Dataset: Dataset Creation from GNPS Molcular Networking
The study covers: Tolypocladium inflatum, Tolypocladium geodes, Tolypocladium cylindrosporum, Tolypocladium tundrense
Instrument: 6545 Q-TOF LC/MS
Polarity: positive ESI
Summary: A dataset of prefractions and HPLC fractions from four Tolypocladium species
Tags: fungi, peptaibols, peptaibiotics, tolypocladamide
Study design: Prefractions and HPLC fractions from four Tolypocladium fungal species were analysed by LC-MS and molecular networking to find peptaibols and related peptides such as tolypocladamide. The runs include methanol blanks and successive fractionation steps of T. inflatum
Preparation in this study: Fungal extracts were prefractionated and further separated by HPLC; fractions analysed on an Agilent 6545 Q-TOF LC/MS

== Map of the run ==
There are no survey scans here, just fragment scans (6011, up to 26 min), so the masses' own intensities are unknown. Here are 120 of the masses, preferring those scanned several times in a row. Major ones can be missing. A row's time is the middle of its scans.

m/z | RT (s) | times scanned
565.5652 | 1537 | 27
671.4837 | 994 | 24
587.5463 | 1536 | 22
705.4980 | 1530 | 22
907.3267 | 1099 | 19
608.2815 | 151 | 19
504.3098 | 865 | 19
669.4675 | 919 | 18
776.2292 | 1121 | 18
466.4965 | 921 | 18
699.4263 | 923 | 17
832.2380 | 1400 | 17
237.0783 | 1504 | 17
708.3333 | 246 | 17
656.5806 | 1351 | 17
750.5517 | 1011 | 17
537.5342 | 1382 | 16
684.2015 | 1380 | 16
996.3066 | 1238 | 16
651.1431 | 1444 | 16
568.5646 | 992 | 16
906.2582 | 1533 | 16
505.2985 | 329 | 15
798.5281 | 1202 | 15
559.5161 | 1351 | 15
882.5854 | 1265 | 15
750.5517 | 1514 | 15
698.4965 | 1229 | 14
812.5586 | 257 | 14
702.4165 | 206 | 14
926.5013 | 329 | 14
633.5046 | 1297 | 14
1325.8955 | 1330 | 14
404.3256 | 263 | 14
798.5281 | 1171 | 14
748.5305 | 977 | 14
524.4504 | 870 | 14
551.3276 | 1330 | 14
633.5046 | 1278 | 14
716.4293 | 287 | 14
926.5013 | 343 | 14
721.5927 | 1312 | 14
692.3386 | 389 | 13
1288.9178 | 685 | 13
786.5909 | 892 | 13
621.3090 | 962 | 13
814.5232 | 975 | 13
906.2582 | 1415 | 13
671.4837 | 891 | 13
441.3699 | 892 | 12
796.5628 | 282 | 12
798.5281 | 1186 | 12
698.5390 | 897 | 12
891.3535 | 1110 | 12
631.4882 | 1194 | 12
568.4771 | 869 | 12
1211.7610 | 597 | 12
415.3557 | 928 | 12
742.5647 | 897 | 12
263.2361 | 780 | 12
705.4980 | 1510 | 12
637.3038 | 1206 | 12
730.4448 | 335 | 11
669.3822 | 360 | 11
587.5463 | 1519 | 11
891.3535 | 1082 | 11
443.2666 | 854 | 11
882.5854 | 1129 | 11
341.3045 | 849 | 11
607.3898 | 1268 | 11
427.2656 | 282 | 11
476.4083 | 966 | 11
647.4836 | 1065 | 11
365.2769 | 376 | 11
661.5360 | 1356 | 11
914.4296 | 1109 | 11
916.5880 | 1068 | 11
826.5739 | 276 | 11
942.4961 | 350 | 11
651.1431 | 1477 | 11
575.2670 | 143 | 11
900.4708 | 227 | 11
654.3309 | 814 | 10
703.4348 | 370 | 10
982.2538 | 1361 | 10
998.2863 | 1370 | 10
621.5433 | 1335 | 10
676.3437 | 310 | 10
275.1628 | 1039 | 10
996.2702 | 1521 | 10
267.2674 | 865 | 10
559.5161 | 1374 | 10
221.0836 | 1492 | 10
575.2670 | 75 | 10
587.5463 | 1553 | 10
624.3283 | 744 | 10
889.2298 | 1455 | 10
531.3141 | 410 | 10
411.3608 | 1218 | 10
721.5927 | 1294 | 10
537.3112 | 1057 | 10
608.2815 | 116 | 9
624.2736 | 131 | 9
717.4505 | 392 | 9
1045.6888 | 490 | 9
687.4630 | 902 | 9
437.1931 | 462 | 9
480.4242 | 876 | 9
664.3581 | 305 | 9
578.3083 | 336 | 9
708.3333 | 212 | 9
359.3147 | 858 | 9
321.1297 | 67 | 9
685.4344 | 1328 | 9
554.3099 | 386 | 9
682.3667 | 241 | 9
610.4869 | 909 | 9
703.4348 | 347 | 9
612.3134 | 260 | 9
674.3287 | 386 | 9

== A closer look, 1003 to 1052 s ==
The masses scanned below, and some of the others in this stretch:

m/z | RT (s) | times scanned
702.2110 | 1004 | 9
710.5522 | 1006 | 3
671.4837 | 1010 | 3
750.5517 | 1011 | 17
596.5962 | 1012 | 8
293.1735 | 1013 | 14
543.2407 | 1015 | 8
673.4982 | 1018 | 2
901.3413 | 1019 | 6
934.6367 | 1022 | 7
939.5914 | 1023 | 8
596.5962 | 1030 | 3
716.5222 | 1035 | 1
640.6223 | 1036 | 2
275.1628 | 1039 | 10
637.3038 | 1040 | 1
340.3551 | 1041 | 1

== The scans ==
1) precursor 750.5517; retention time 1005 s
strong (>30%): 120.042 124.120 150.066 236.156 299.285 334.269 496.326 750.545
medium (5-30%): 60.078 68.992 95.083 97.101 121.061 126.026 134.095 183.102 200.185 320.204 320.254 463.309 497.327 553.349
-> Small ions: 97.101 C7H13+. No formula scored well. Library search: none.

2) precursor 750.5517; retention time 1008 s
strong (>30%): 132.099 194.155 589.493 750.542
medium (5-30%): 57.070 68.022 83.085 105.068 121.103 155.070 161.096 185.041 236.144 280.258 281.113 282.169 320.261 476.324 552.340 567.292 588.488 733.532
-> Small ions: 83.085 C6H11+, 57.070 C4H9+. No formula scored well. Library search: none.

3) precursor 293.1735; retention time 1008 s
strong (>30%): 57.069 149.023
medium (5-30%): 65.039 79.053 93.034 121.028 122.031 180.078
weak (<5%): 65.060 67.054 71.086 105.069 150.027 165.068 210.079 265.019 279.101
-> Ion C17H25O4+, likely [M+H]+ of C17H24O4; structure open. Confidence 0.97. Likely class: Benzene and substituted derivatives.
Candidates for C17H24O4 [M+H]+, with the chance of each: monoisononyl phthalate, CC(C)CCCCCCOC(=O)c1ccccc1C(=O)O (12%); 2-nonoxycarbonylbenzoic acid, CCCCCCCCCOC(=O)c1ccccc1C(=O)O (8%); other (80%)
Peak formulas, by exact mass: 57.069 C4H9+; 65.039 C5H5+; 79.053 C6H7+; 93.034 C6H5O+; 121.028 C7H5O2+ loss of C10H20O2; 149.023 C8H5O3+ loss of C9H20O

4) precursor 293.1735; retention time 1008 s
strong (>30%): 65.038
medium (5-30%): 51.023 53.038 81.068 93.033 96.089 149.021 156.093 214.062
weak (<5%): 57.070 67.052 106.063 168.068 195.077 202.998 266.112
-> Ion C17H25O4+, likely [M+H]+ of C17H24O4; structure open. Confidence 0.91. Likely class: Benzene and substituted derivatives. This scan alone may not settle the call.
Candidates for C17H24O4 [M+H]+, with the chance of each: monoisononyl phthalate, CC(C)CCCCCCOC(=O)c1ccccc1C(=O)O (11%); 2-nonoxycarbonylbenzoic acid, CCCCCCCCCOC(=O)c1ccccc1C(=O)O (7%); other (82%)
Peak formulas, by exact mass: 51.023 C4H3+; 53.038 C4H5+; 57.070 C4H9+; 65.038 C5H5+; 93.033 C6H5O+

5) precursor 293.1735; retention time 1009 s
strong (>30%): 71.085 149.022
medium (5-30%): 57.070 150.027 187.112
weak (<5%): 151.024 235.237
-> The ion is C17H25O4+. This scan alone may not settle the call.

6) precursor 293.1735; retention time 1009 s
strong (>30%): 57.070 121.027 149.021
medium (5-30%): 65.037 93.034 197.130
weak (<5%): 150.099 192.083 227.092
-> The ion is C17H25O4+. This scan alone may not settle the call. Some main peaks are unassigned, so the spectrum may be mixed.

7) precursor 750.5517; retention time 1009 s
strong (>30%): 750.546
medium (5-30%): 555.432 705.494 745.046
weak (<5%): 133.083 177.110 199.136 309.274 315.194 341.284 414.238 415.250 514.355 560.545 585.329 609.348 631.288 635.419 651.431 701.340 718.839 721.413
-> Ion formula probably C41H77NNaO9+. This scan alone may not settle the call.

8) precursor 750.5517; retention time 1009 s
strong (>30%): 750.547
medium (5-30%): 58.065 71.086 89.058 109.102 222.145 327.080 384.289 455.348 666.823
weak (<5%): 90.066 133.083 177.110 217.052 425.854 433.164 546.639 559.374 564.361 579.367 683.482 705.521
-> Small ions: 109.102 C8H13+, 71.086 C5H11+, 58.065 C3H8N+. No formula scored well. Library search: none.

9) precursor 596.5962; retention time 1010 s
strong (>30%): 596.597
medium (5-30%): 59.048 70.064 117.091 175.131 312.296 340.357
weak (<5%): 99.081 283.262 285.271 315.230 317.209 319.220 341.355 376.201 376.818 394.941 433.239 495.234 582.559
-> Ion formula probably C38H78NO3+. Confidence 0.65.
Peak formulas, by exact mass: 59.048 C3H7O+; 70.064 C4H8N+; 99.081 C6H11O+; 117.091 C6H13O2+; 283.262 C18H35O2+; 340.357 C22H46NO+; 596.597 C38H78NO3+ precursor

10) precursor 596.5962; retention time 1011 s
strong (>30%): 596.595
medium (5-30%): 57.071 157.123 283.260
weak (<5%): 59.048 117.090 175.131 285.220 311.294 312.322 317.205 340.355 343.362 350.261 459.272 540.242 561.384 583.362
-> The ion is C38H78NO3+. This scan alone may not settle the call.

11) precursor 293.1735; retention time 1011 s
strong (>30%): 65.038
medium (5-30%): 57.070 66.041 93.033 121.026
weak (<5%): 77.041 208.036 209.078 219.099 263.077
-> Ion C17H25O4+, likely [M+H]+ of C17H24O4; structure open. Confidence 0.99. Likely class: Benzene and substituted derivatives.
Candidates for C17H24O4 [M+H]+, with the chance of each: monoisononyl phthalate, CC(C)CCCCCCOC(=O)c1ccccc1C(=O)O (14%); 1-O-butyl 2-O-pentyl benzene-1,2-dicarboxylate, CCCCCOC(=O)c1ccccc1C(=O)OCCCC (7%); 2-nonoxycarbonylbenzoic acid, CCCCCCCCCOC(=O)c1ccccc1C(=O)O (4%); other (75%)
Peak formulas, by exact mass: 57.070 C4H9+; 65.038 C5H5+; 93.033 C6H5O+

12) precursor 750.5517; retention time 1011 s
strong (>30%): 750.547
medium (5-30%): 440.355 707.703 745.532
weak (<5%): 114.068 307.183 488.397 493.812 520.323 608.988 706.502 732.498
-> Ion formula probably C41H77NNaO9+. This scan alone may not settle the call.

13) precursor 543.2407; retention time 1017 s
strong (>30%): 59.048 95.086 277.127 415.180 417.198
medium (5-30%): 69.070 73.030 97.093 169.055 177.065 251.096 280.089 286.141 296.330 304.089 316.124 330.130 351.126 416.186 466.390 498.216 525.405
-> Small ions: 95.086 C7H11+, 69.070 C5H9+, 59.048 C3H7O+. No formula scored well. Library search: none.

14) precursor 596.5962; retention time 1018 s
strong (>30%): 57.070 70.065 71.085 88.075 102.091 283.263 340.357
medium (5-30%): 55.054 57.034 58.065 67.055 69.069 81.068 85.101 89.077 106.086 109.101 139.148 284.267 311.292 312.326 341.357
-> The ion is C38H78NO3+. Confidence 0.99.
Peak formulas, by exact mass: 55.054 C4H7+; 57.034 C3H5O+; 57.070 C4H9+; 67.055 C5H7+; 69.069 C5H9+; 71.085 C5H11+; 85.101 C6H13+; 109.101 C8H13+; 139.148 C10H19+; 283.263 C18H35O2+; 311.292 C20H39O2+; 312.326 C20H42NO+; 340.357 C22H46NO+

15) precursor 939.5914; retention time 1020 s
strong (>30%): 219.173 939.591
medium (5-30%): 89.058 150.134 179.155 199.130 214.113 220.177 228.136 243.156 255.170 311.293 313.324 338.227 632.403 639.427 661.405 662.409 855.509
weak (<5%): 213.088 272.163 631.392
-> No formula scored well. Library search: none.

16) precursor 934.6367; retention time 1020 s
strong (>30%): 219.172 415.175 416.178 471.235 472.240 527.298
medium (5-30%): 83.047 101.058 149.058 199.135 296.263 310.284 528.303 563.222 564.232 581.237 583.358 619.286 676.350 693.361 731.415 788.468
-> Ion formula probably C56H88NO10+. This scan alone may not settle the call. Confidence 0.86.
Peak formulas, by exact mass: 199.135 C14H17N+•; 415.175 C23H27O7+; 471.235 C27H35O7+; 472.240 C34H32O2+•; 527.298 C31H43O7+; 564.232 C32H36O9+•; 581.237 C32H37O10+; 583.358 C35H51O7+; 693.361 C40H53O10+

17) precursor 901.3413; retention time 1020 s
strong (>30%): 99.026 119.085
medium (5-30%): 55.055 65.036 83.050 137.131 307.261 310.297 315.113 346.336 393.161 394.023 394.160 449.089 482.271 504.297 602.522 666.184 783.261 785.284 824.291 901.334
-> Small ions: 119.085 C9H11+, 83.050 C5H7O+, 55.055 C4H7+. No formula scored well. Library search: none.

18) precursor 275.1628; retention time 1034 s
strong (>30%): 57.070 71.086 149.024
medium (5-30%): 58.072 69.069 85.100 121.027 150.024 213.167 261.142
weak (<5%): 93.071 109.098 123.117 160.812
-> The ion is C17H23O3+. Confidence 1.00. Likely class: Benzene and substituted derivatives.
Candidates for C17H24O4 [M+H-H2O]+, with the chance of each: monoisononyl phthalate, CC(C)CCCCCCOC(=O)c1ccccc1C(=O)O (22%); 2-(3,5,5-trimethylhexoxycarbonyl)benzoic acid, CC(CCOC(=O)c1ccccc1C(=O)O)CC(C)(C)C (5%); other (73%)
Peak formulas, by exact mass: 57.070 C4H9+; 69.069 C5H9+; 71.086 C5H11+; 85.100 C6H13+ loss of C11H10O3; 121.027 C7H5O2+ loss of C10H18O; 123.117 C9H15+ loss of C8H8O3; 149.024 C8H5O3+ loss of C9H18

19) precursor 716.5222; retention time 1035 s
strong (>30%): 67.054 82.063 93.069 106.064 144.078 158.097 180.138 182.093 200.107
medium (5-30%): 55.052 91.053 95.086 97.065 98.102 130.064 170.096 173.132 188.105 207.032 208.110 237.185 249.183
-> Small ions: 173.132 C13H17+, 170.096 C12H12N+, 158.097 C11H12N+, 97.065 C6H9O+, 95.086 C7H11+, 93.069 C7H9+, 67.054 C5H7+. No formula scored well. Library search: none.

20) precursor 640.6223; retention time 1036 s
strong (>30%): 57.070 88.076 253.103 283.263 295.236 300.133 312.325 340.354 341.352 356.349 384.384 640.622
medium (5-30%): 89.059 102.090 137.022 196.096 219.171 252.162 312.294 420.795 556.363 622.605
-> Ion formula probably C40H82NO4+.

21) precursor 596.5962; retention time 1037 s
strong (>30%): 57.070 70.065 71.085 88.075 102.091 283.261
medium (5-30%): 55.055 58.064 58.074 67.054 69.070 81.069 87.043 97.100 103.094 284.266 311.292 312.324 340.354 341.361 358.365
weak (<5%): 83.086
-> The ion is C38H78NO3+. Confidence 0.99.
Peak formulas, by exact mass: 55.055 C4H7+; 57.070 C4H9+; 67.054 C5H7+; 69.070 C5H9+; 71.085 C5H11+; 81.069 C6H9+; 83.086 C6H11+; 87.043 C4H7O2+; 283.261 C18H35O2+; 311.292 C20H39O2+; 312.324 C20H42NO+

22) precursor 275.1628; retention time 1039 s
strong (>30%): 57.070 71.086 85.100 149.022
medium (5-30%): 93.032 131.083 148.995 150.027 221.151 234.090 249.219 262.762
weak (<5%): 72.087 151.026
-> The ion is C17H23O3+. Another ion of the same compound would help confirm this. Confidence 0.93.
Peak formulas, by exact mass: 57.070 C4H9+; 71.086 C5H11+; 85.100 C6H13+ loss of C11H10O3

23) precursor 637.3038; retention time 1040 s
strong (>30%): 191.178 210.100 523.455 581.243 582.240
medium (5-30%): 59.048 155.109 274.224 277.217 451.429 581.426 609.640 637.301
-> Losses from the precursor: C4H8 to 581.243. Small ions: 59.048 C3H7O+. No formula scored well. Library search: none.

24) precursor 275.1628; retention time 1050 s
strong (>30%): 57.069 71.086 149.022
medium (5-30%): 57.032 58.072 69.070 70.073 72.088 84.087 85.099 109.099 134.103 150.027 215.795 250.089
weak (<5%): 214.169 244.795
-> Ion formula probably C17H23O3+. Another ion of the same compound would help confirm this.

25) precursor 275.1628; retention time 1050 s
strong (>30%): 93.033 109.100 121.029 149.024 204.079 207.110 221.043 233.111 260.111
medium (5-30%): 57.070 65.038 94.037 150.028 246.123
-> Ion formula probably C17H23O3+. Another ion of the same compound would help confirm this.

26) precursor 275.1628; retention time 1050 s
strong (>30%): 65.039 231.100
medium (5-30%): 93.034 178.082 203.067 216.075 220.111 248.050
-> Ion formula probably C17H23O3+. Another ion of the same compound would help confirm this. Confidence 0.73.
Peak formulas, by exact mass: 65.039 C5H5+; 93.034 C6H5O+ loss of C11H18O2; 231.100 C14H15O3+ loss of C3H8

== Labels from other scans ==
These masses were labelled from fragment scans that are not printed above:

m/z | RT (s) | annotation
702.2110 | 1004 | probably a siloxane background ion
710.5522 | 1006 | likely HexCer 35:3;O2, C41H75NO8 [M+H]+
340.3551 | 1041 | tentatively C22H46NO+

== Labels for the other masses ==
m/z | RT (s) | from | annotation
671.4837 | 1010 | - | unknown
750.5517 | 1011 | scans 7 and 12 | tentatively C41H77NNaO9+
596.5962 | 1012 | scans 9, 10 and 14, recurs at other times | tentatively C38H78NO3+ (perhaps background, or a peak's tail)
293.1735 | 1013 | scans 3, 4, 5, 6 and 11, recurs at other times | probably C17H24O4 [M+H]+ (perhaps background, or a peak's tail)
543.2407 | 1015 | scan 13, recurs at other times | unknown (perhaps background, or a peak's tail)
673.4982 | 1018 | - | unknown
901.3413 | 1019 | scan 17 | unknown
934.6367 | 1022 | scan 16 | tentatively C56H88NO10+
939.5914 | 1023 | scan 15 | unknown
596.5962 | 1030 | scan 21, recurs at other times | C38H78NO3+ (perhaps background, or a peak's tail)
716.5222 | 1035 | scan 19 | unknown
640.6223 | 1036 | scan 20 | tentatively C40H82NO4+
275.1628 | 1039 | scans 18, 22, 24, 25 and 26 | C17H23O3+
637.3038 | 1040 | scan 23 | unknown